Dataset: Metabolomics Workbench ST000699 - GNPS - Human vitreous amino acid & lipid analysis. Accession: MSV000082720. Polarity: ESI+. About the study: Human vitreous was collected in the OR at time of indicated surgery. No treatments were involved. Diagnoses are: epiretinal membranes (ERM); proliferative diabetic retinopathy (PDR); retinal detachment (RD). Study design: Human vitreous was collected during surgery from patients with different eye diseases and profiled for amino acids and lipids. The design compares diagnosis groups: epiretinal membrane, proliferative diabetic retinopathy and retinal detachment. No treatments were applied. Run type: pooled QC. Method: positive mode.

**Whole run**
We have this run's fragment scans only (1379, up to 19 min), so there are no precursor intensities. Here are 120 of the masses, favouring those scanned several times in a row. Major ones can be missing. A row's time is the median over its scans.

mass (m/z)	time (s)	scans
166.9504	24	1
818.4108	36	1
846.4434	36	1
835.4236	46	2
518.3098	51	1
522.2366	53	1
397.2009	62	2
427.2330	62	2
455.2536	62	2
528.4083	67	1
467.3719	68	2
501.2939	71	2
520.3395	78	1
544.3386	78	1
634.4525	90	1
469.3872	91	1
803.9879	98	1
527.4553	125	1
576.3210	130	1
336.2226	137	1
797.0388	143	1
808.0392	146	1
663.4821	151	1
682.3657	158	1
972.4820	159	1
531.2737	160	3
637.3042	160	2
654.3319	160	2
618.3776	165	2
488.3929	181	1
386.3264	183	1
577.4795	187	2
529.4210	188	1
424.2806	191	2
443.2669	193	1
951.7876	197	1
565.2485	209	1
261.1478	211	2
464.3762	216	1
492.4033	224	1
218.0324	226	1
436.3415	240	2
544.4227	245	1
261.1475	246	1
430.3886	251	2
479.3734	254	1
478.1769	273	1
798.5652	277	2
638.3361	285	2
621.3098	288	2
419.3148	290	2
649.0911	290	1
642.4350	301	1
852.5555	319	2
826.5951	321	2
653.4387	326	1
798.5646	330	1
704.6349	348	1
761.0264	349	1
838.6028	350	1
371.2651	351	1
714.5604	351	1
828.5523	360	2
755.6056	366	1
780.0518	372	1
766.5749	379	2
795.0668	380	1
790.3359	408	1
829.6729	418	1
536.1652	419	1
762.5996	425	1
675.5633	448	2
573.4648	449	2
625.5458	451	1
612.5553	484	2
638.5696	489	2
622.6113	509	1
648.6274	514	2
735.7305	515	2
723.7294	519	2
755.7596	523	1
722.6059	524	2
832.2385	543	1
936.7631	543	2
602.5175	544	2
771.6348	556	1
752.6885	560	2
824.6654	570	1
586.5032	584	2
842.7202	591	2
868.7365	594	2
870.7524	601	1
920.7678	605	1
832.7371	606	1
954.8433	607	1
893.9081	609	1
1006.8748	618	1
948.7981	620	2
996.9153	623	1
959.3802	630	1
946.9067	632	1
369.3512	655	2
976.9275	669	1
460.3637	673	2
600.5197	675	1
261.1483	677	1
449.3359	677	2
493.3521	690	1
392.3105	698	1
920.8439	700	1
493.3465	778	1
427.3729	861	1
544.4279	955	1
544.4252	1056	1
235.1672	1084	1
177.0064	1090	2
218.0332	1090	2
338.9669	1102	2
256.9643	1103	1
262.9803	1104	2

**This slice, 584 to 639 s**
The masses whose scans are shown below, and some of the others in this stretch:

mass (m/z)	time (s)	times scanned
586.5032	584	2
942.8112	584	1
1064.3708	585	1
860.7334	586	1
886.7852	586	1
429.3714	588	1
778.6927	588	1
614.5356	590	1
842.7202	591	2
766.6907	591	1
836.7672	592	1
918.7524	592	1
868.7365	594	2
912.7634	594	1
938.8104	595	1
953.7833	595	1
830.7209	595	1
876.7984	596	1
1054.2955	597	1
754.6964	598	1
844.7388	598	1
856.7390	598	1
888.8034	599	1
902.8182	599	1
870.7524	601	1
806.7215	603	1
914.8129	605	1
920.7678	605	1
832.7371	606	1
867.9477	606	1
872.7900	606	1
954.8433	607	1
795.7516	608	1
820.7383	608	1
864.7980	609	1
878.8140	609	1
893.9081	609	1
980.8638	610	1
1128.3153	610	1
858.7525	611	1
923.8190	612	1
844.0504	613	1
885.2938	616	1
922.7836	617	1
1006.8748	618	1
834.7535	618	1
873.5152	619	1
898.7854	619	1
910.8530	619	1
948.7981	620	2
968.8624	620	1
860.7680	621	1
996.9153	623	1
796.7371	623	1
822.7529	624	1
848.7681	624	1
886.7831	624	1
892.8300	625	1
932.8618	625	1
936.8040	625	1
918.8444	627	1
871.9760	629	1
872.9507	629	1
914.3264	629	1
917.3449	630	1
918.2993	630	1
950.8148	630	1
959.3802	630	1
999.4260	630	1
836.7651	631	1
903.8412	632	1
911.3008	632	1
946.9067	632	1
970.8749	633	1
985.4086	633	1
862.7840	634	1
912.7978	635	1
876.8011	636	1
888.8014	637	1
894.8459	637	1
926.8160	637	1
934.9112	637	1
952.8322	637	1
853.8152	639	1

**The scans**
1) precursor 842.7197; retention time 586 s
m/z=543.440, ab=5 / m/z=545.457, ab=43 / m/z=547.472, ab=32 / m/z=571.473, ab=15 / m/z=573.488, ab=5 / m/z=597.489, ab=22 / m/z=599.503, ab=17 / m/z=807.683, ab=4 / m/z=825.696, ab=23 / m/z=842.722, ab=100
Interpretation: triacylglycerol; TG 50:5; C53H92O6; [M+NH4]+. Only the total of carbons and double bonds is known.
Annotated peaks: 543.440: C35H59O4+; 545.457: C35H61O4+; 547.472: C35H63O4+; 571.473: C37H63O4+; 573.488: C37H65O4+; 597.489: C39H65O4+; 599.503: C39H67O4+; 807.683: C53H91O5+ (H2O + NH3 lost); 825.696: C53H93O6+ (NH3 lost); 842.722: C53H96NO6+ (precursor)

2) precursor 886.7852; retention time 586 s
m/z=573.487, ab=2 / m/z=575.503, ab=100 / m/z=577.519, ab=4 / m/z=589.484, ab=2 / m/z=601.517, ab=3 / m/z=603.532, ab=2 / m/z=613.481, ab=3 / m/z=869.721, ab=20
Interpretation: triacylglycerol; TG 53:4; C56H100O6; [M+NH4]+.
Annotated peaks: 575.503: C37H67O4+

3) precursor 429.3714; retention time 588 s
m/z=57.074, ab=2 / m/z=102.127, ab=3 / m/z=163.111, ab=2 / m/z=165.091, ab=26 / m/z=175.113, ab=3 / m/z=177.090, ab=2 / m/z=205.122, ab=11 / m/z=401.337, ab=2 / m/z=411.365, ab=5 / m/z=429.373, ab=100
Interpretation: Composition C29H49O2+; not identified further. Confidence 0.97.
Annotated peaks: 163.111: C11H15O+; 165.091: C10H13O2+; 175.113: C12H15O+; 177.090: C11H13O2+; 205.122: C13H17O2+; 411.365: C29H47O+ (H2O lost); 429.373: C29H49O2+ (precursor)

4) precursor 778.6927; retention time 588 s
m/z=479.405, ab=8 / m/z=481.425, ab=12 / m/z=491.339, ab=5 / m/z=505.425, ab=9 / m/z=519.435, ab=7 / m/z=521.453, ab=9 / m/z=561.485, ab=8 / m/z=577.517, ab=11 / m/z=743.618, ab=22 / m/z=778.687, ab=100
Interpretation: Level 3: TG 45:2 | C48H88O6 | [M+NH4]+.
Annotated peaks: 481.425: C30H57O4+; 505.425: C32H57O4+; 561.485: C36H65O4+; 577.517: C37H69O4+; 778.687: C48H92NO6+ (precursor)

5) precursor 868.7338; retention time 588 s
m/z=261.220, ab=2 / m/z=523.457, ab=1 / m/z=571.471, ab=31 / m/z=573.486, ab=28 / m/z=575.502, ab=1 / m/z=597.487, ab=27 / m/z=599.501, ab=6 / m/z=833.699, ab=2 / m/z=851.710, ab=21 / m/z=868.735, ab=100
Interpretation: [M+NH4]+ of TG 52:6, C55H94O6 (rule-based lipid annotation).
Annotated peaks: 261.220: C18H29O+; 571.471: C37H63O4+; 573.486: C37H65O4+; 597.487: C39H65O4+; 599.501: C39H67O4+; 833.699: C55H93O5+ (H2O + NH3 lost); 851.710: C55H95O6+ (NH3 lost); 868.735: C55H98NO6+ (precursor)

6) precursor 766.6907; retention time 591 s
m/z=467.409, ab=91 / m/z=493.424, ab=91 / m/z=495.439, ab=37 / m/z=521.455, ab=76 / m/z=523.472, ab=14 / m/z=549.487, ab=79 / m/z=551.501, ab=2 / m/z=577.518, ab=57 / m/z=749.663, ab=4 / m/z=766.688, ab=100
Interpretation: Lipid: TG 44:1 (C47H88O6, [M+NH4]+).
Annotated peaks: 467.409: C29H55O4+; 493.424: C31H57O4+; 495.439: C31H59O4+; 521.455: C33H61O4+; 523.472: C33H63O4+; 549.487: C35H65O4+; 577.518: C37H69O4+; 749.663: C47H89O6+ (NH3 lost); 766.688: C47H92NO6+ (precursor)

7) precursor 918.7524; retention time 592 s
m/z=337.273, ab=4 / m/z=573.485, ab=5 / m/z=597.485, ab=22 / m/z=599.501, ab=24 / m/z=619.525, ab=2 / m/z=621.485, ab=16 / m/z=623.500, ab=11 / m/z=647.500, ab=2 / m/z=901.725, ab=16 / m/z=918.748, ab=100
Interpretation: [M+NH4]+ of TG 56:9, C59H96O6 (rule-based lipid annotation).
Annotated peaks: 337.273: C21H37O3+; 573.485: C37H65O4+; 597.485: C39H65O4+; 599.501: C39H67O4+; 621.485: C41H65O4+; 901.725: C59H97O6+ (NH3 lost); 918.748: C59H100NO6+ (precursor)

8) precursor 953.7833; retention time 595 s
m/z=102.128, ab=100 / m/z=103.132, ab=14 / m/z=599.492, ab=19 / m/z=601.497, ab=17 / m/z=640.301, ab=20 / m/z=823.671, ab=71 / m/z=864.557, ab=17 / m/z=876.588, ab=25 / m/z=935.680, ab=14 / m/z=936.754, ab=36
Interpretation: Ion formula probably C59H105N2O7+. This ion alone may not settle the call. Confidence 0.77.
Annotated peaks: 102.128: C6H16N+; 601.497: C37H65N2O4+; 823.671: C52H89NO6+•

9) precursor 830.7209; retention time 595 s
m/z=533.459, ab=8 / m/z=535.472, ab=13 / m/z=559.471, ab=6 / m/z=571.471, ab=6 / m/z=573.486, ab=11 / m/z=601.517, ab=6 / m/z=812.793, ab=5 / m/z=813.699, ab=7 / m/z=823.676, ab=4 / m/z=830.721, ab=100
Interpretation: triacylglycerol; TG 49:4; C52H92O6; [M+NH4]+.
Annotated peaks: 533.459: C34H61O4+; 535.472: C34H63O4+; 559.471: C36H63O4+; 571.471: C37H63O4+; 573.486: C37H65O4+; 601.517: C39H69O4+; 813.699: C52H93O6+ (NH3 lost); 830.721: C52H96NO6+ (precursor)

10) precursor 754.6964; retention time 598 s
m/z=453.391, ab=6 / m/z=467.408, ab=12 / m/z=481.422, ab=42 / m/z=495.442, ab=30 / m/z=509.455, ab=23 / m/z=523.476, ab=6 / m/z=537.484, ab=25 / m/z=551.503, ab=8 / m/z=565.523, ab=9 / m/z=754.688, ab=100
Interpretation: Composition C46H92NO6+; not identified further. Confidence 1.00.
Annotated peaks: 467.408: C29H55O4+; 495.442: C31H59O4+; 509.455: C32H61O4+; 523.476: C33H63O4+; 551.503: C35H67O4+; 565.523: C36H69O4+; 754.688: C46H92NO6+ (precursor)

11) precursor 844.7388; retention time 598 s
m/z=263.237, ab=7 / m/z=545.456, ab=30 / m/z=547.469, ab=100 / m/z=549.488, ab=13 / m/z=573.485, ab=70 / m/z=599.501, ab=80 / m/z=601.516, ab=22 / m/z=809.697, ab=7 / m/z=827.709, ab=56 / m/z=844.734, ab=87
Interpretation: Lipid: TG 50:4 (C53H94O6, [M+NH4]+).
Annotated peaks: 263.237: C18H31O+; 545.456: C35H61O4+; 547.469: C35H63O4+; 549.488: C35H65O4+; 573.485: C37H65O4+; 599.501: C39H67O4+; 601.516: C39H69O4+; 827.709: C53H95O6+ (NH3 lost); 844.734: C53H98NO6+ (precursor)

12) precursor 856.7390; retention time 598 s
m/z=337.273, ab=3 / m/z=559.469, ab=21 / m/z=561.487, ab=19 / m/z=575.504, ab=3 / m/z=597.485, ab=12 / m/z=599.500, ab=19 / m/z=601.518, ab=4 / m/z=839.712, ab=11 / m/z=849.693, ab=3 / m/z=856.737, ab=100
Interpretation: [M+NH4]+ of TG 51:5, C54H94O6 (rule-based lipid annotation).
Annotated peaks: 337.273: C21H37O3+; 559.469: C36H63O4+; 561.487: C36H65O4+; 575.504: C37H67O4+; 597.485: C39H65O4+; 601.518: C39H69O4+; 839.712: C54H95O6+ (NH3 lost); 856.737: C54H98NO6+ (precursor)

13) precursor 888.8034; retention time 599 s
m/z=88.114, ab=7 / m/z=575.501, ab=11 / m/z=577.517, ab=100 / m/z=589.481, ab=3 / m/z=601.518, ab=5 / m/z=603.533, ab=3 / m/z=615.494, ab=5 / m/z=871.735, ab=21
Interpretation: Ion C56H106NO6+, likely [M+NH4]+ of C56H102O6; structure open. Confidence 0.91.
Annotated peaks: 575.501: C37H67O4+; 577.517: C37H69O4+; 601.518: C39H69O4+

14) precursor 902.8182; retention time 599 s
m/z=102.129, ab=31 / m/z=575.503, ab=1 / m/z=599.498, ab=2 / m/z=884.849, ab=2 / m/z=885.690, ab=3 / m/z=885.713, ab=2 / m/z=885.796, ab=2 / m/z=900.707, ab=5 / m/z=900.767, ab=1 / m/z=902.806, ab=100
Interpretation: Ion formula probably C57H108NO6+. Confidence 0.73. Class: Glycerolipids. This scan alone may not settle the call.
Annotated peaks: 885.796: C57H105O6+ (NH3 lost)

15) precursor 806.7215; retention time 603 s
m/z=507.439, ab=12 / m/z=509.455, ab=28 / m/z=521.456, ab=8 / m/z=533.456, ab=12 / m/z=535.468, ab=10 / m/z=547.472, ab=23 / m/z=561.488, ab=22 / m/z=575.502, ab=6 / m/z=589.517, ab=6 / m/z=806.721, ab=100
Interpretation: Level 3: TG 47:2 | C50H92O6 | [M+NH4]+.
Annotated peaks: 507.439: C32H59O4+; 509.455: C32H61O4+; 521.456: C33H61O4+; 533.456: C34H61O4+; 547.472: C35H63O4+; 561.488: C36H65O4+; 575.502: C37H67O4+; 589.517: C38H69O4+; 806.721: C50H96NO6+ (precursor)

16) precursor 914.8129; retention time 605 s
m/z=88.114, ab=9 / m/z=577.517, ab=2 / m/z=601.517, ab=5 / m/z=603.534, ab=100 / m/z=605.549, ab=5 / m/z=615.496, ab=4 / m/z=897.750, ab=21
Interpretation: Ion C58H108NO6+, likely [M+NH4]+ of C58H104O6; structure open. Confidence 0.99.
Annotated peaks: 601.517: C39H69O4+; 603.534: C39H71O4+; 605.549: C39H73O4+; 615.496: C39H67O5+

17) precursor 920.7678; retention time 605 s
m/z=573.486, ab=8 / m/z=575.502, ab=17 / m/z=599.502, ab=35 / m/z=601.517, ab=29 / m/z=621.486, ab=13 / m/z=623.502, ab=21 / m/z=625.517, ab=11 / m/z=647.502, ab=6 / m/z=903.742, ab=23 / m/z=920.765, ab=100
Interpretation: [M+NH4]+ of TG 56:8, C59H98O6 (rule-based lipid annotation).
Annotated peaks: 573.486: C37H65O4+; 575.502: C37H67O4+; 599.502: C39H67O4+; 601.517: C39H69O4+; 621.486: C41H65O4+; 623.502: C41H67O4+; 625.517: C41H69O4+; 647.502: C43H67O4+; 903.742: C59H99O6+ (NH3 lost); 920.765: C59H102NO6+ (precursor)

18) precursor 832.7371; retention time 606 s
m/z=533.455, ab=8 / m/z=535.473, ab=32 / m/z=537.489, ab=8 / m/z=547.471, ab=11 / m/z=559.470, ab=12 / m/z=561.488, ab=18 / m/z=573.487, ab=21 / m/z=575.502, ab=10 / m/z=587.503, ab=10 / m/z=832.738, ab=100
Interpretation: Lipid: TG 49:3 (C52H94O6, [M+NH4]+). Only the total of carbons and double bonds is known.
Annotated peaks: 533.455: C34H61O4+; 535.473: C34H63O4+; 537.489: C34H65O4+; 547.471: C35H63O4+; 559.470: C36H63O4+; 561.488: C36H65O4+; 573.487: C37H65O4+; 575.502: C37H67O4+; 587.503: C38H67O4+; 832.738: C52H98NO6+ (precursor)

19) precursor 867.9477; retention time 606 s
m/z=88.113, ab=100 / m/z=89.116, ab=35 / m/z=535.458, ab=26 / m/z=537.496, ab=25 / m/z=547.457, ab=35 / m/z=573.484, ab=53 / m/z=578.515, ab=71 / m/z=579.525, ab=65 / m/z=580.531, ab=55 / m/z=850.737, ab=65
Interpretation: Small ions: 88.113 C5H14N+.

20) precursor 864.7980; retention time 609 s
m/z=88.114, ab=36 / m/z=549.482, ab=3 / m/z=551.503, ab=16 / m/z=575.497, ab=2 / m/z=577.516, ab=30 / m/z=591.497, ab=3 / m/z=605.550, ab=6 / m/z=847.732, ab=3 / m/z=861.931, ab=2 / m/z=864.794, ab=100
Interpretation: Ion formula probably C54H106NO6+. This spectrum alone may not be enough to confirm it.

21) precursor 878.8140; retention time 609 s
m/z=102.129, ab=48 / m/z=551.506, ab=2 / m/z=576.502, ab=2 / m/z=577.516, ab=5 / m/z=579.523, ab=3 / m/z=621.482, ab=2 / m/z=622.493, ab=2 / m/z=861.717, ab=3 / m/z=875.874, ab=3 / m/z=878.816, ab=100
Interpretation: Composition C55H108NO6+; not identified further. Confidence 0.98. Class: Glycerolipids. This scan alone may not settle the call.
Annotated peaks: 551.506: C35H67O4+; 577.516: C37H69O4+; 878.816: C55H108NO6+ (precursor)

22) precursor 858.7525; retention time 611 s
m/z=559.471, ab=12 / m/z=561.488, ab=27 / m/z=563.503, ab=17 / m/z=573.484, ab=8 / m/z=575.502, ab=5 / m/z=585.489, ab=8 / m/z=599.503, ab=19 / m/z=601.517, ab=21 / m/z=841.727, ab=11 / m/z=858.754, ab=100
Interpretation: Lipid: TG 51:4 (C54H96O6, [M+NH4]+).
Annotated peaks: 559.471: C36H63O4+; 561.488: C36H65O4+; 563.503: C36H67O4+; 575.502: C37H67O4+; 585.489: C38H65O4+; 599.503: C39H67O4+; 601.517: C39H69O4+; 841.727: C54H97O6+ (NH3 lost); 858.754: C54H100NO6+ (precursor)

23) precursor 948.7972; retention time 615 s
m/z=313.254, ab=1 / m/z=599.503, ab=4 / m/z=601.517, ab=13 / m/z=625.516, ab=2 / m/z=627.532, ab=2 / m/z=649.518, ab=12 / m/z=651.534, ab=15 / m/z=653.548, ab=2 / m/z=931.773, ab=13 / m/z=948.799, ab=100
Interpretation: [M+NH4]+ of TG 58:8, C61H102O6 (rule-based lipid annotation).
Annotated peaks: 313.254: C22H33O+; 599.503: C39H67O4+; 601.517: C39H69O4+; 625.516: C41H69O4+; 627.532: C41H71O4+; 649.518: C43H69O4+; 651.534: C43H71O4+; 653.548: C43H73O4+; 931.773: C61H103O6+ (NH3 lost); 948.799: C61H106NO6+ (precursor)

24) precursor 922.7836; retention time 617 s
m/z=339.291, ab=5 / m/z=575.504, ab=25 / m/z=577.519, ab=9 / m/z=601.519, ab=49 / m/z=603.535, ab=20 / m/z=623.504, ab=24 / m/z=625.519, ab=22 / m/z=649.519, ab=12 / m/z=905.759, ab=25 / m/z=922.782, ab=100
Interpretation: triacylglycerol; TG 56:7; C59H100O6; [M+NH4]+.
Annotated peaks: 339.291: C21H39O3+; 575.504: C37H67O4+; 577.519: C37H69O4+; 601.519: C39H69O4+; 603.535: C39H71O4+; 623.504: C41H67O4+; 625.519: C41H69O4+; 649.519: C43H69O4+; 905.759: C59H101O6+ (NH3 lost); 922.782: C59H104NO6+ (precursor)

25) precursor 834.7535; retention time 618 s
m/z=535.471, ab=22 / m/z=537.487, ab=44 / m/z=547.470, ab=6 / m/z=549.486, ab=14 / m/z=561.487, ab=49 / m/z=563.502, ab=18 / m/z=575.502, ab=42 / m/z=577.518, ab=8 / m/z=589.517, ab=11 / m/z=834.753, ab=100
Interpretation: Level 3: TG 49:2 | C52H96O6 | [M+NH4]+.
Annotated peaks: 535.471: C34H63O4+; 537.487: C34H65O4+; 547.470: C35H63O4+; 549.486: C35H65O4+; 561.487: C36H65O4+; 563.502: C36H67O4+; 575.502: C37H67O4+; 577.518: C37H69O4+; 589.517: C38H69O4+; 834.753: C52H100NO6+ (precursor)

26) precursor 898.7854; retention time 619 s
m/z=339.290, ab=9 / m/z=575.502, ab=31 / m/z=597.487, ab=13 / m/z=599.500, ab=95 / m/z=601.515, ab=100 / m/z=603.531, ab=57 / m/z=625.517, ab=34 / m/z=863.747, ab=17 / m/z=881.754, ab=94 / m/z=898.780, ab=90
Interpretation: Precursor ion composition C57H104NO6+; no structure assigned.
Annotated peaks: 339.290: C21H39O3+; 575.502: C37H67O4+; 597.487: C39H65O4+; 625.517: C41H69O4+; 863.747: C57H99O5+ (H2O + NH3 lost); 898.780: C57H104NO6+ (precursor)

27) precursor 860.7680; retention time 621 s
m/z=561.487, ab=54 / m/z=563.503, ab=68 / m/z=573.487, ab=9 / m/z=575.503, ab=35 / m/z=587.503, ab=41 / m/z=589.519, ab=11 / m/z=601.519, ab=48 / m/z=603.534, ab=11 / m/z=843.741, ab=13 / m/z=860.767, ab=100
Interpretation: triacylglycerol; TG 51:3; C54H98O6; [M+NH4]+.
Annotated peaks: 561.487: C36H65O4+; 563.503: C36H67O4+; 573.487: C37H65O4+; 575.503: C37H67O4+; 587.503: C38H67O4+; 589.519: C38H69O4+; 601.519: C39H69O4+; 603.534: C39H71O4+; 843.741: C54H99O6+ (NH3 lost); 860.767: C54H102NO6+ (precursor)

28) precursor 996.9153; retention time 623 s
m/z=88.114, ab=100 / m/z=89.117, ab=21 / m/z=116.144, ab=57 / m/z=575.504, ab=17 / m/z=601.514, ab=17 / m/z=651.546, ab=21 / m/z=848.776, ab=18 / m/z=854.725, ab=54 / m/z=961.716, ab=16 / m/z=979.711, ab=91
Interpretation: Small ions: 116.144 C7H18N+.

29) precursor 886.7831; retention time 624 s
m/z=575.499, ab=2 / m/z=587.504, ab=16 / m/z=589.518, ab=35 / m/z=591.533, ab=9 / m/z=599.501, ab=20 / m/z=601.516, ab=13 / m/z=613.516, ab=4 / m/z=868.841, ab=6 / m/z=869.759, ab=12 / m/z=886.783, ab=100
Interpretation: triacylglycerol; TG 53:4; C56H100O6; [M+NH4]+.
Annotated peaks: 587.504: C38H67O4+; 589.518: C38H69O4+; 591.533: C38H71O4+; 599.501: C39H67O4+; 601.516: C39H69O4+; 613.516: C40H69O4+; 869.759: C56H101O6+ (NH3 lost); 886.783: C56H104NO6+ (precursor)

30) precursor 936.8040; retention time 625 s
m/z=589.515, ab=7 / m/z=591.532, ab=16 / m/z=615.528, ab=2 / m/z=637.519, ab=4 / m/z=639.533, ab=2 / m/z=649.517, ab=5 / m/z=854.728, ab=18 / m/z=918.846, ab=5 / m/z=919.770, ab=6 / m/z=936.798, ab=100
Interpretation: Composition C60H106NO6+; not identified further. Confidence 0.99. Class: Glycerolipids.
Annotated peaks: 591.532: C38H71O4+; 615.528: C39H69NO4+•; 637.519: C42H69O4+; 639.533: C42H71O4+; 649.517: C43H69O4+; 854.728: C54H96NO6+ (C6H10 lost); 936.798: C60H106NO6+ (precursor)

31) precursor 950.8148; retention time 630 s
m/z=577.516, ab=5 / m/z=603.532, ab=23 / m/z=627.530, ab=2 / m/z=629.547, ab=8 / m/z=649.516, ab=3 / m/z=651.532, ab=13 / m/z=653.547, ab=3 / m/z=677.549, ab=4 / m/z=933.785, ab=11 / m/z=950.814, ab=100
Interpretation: Composition C61H108NO6+; not identified further. Confidence 1.00. Class: Glycerolipids.
Annotated peaks: 577.516: C37H69O4+; 603.532: C39H71O4+; 649.516: C43H69O4+; 651.532: C43H71O4+; 653.547: C43H73O4+; 677.549: C45H73O4+; 950.814: C61H108NO6+ (precursor)

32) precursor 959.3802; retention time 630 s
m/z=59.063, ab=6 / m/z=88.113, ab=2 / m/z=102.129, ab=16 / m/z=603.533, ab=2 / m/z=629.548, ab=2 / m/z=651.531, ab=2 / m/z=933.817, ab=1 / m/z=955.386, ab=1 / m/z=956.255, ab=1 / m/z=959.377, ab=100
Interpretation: Small ions: 102.129 C6H16N+, 88.113 C5H14N+.

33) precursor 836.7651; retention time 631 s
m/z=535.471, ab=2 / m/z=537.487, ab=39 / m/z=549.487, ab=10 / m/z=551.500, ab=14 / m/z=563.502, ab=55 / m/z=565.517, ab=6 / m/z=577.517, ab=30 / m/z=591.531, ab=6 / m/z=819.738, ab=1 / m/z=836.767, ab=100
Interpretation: [M+NH4]+ of TG 49:1, C52H98O6 (rule-based lipid annotation). Sum composition; the individual chains are not resolved.
Annotated peaks: 537.487: C34H65O4+; 549.487: C35H65O4+; 563.502: C36H67O4+; 565.517: C36H69O4+; 577.517: C37H69O4+; 836.767: C52H102NO6+ (precursor)

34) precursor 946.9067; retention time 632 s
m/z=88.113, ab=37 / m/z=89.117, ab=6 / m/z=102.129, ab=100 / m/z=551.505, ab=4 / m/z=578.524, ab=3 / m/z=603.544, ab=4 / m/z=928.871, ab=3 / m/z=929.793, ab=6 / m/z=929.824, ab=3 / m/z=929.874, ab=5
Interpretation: Small ions: 102.129 C6H16N+, 88.113 C5H14N+.

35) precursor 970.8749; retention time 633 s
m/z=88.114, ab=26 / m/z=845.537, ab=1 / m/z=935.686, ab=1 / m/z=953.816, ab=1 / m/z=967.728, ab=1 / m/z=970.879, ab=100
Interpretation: Ion formula probably C62H116NO6+.

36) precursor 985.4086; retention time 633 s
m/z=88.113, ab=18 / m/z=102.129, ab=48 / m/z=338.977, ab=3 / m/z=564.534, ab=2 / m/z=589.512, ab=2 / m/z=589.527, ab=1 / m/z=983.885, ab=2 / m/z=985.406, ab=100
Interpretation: Small ions: 102.129 C6H16N+, 88.113 C5H14N+.

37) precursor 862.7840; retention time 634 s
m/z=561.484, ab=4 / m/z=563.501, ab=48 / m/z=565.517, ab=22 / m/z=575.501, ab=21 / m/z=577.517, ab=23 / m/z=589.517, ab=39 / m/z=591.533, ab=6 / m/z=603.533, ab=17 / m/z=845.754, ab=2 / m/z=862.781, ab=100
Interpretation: triacylglycerol; TG 51:2; C54H100O6; [M+NH4]+. Only the total of carbons and double bonds is known.
Annotated peaks: 563.501: C36H67O4+; 565.517: C36H69O4+; 575.501: C37H67O4+; 577.517: C37H69O4+; 589.517: C38H69O4+; 591.533: C38H71O4+; 603.533: C39H71O4+; 862.781: C54H104NO6+ (precursor)

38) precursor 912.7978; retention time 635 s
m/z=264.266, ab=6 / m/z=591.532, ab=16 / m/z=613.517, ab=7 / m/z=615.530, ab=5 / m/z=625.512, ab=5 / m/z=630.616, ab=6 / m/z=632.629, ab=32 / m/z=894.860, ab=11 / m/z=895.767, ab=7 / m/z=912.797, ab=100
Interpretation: Ion C58H106NO6+, likely [M+NH4]+ of C58H102O6; structure open. Confidence 0.95.
Annotated peaks: 613.517: C40H69O4+; 625.512: C40H67NO4+•; 630.616: C42H80NO2+; 632.629: C46H80+•; 912.797: C58H106NO6+ (precursor)

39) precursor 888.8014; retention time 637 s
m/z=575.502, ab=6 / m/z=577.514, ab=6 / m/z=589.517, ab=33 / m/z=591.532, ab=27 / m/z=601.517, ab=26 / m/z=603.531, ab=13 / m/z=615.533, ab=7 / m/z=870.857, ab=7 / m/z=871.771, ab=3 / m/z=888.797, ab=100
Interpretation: [M+NH4]+ of TG 53:3, C56H102O6 (rule-based lipid annotation).
Annotated peaks: 575.502: C37H67O4+; 589.517: C38H69O4+; 591.532: C38H71O4+; 601.517: C39H69O4+; 615.533: C40H71O4+; 871.771: C56H103O6+ (NH3 lost); 888.797: C56H106NO6+ (precursor)

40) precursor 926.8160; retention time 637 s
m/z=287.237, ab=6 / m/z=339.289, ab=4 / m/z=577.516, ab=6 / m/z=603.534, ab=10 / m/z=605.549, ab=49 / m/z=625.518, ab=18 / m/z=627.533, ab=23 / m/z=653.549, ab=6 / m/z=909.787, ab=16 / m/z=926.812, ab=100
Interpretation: Lipid: TG 56:5 (C59H104O6, [M+NH4]+).
Annotated peaks: 287.237: C20H31O+; 339.289: C21H39O3+; 577.516: C37H69O4+; 603.534: C39H71O4+; 605.549: C39H73O4+; 625.518: C41H69O4+; 627.533: C41H71O4+; 653.549: C43H73O4+; 909.787: C59H105O6+ (NH3 lost); 926.812: C59H108NO6+ (precursor)

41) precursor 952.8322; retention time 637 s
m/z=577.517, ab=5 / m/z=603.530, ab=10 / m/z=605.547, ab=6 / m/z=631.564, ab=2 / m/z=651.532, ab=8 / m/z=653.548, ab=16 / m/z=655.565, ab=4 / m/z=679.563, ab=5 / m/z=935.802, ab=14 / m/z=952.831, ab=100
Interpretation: Level 3: TG 58:6 | C61H106O6 | [M+NH4]+. Only the total of carbons and double bonds is known.
Annotated peaks: 577.517: C37H69O4+; 605.547: C39H73O4+; 631.564: C41H75O4+; 651.532: C43H71O4+; 653.548: C43H73O4+; 655.565: C43H75O4+; 679.563: C45H75O4+; 935.802: C61H107O6+ (NH3 lost); 952.831: C61H110NO6+ (precursor)

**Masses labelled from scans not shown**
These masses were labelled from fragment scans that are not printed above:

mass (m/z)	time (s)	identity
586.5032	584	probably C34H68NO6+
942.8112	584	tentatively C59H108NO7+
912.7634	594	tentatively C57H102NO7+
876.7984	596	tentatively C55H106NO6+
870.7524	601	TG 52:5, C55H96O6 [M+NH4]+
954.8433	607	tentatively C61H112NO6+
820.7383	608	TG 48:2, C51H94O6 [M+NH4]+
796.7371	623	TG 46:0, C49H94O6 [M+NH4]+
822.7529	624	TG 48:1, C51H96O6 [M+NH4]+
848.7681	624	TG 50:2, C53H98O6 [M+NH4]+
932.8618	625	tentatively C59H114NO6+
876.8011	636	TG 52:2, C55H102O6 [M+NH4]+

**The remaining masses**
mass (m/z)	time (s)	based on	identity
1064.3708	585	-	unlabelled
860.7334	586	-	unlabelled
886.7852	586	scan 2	TG 53:4, C56H100O6 [M+NH4]+
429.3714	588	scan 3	C29H49O2+
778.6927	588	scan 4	TG 45:2, C48H88O6 [M+NH4]+
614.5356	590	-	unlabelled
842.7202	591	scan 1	TG 50:5, C53H92O6 [M+NH4]+
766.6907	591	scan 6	TG 44:1, C47H88O6 [M+NH4]+
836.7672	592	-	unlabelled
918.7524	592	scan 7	TG 56:9, C59H96O6 [M+NH4]+
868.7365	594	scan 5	TG 52:6, C55H94O6 [M+NH4]+
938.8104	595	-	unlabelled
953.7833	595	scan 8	tentatively C59H105N2O7+
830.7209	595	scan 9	TG 49:4, C52H92O6 [M+NH4]+
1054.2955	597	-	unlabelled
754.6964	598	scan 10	C46H92NO6+
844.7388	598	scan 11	TG 50:4, C53H94O6 [M+NH4]+
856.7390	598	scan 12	TG 51:5, C54H94O6 [M+NH4]+
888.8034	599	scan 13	probably C56H102O6 [M+NH4]+
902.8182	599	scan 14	tentatively C57H108NO6+
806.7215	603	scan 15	TG 47:2, C50H92O6 [M+NH4]+
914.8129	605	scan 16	probably C58H104O6 [M+NH4]+
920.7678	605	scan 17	TG 56:8, C59H98O6 [M+NH4]+
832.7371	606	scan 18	TG 49:3, C52H94O6 [M+NH4]+
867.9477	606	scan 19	unlabelled
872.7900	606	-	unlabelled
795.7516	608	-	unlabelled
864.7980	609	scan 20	tentatively C54H106NO6+
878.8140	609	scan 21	probably C55H108NO6+
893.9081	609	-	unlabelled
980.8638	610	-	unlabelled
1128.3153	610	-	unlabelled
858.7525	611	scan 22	TG 51:4, C54H96O6 [M+NH4]+
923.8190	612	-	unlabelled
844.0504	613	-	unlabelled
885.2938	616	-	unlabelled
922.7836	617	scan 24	TG 56:7, C59H100O6 [M+NH4]+
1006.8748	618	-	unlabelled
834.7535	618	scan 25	TG 49:2, C52H96O6 [M+NH4]+
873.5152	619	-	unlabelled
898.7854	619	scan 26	C57H104NO6+
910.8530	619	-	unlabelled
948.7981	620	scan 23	TG 58:8, C61H102O6 [M+NH4]+
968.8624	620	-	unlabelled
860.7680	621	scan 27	TG 51:3, C54H98O6 [M+NH4]+
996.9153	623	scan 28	unlabelled
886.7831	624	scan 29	TG 53:4, C56H100O6 [M+NH4]+
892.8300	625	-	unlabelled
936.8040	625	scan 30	C60H106NO6+
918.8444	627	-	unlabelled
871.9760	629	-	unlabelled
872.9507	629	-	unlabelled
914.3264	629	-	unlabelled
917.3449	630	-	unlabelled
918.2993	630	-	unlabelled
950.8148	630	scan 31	C61H108NO6+
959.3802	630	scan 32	unlabelled
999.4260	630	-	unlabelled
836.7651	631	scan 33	TG 49:1, C52H98O6 [M+NH4]+
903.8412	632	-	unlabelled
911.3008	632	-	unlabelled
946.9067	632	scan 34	unlabelled
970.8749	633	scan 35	tentatively C62H116NO6+
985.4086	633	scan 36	unlabelled
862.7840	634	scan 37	TG 51:2, C54H100O6 [M+NH4]+
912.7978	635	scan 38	probably C58H102O6 [M+NH4]+
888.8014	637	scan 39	TG 53:3, C56H102O6 [M+NH4]+
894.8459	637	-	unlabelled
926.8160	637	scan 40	TG 56:5, C59H104O6 [M+NH4]+
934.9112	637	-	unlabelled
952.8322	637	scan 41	TG 58:6, C61H106O6 [M+NH4]+
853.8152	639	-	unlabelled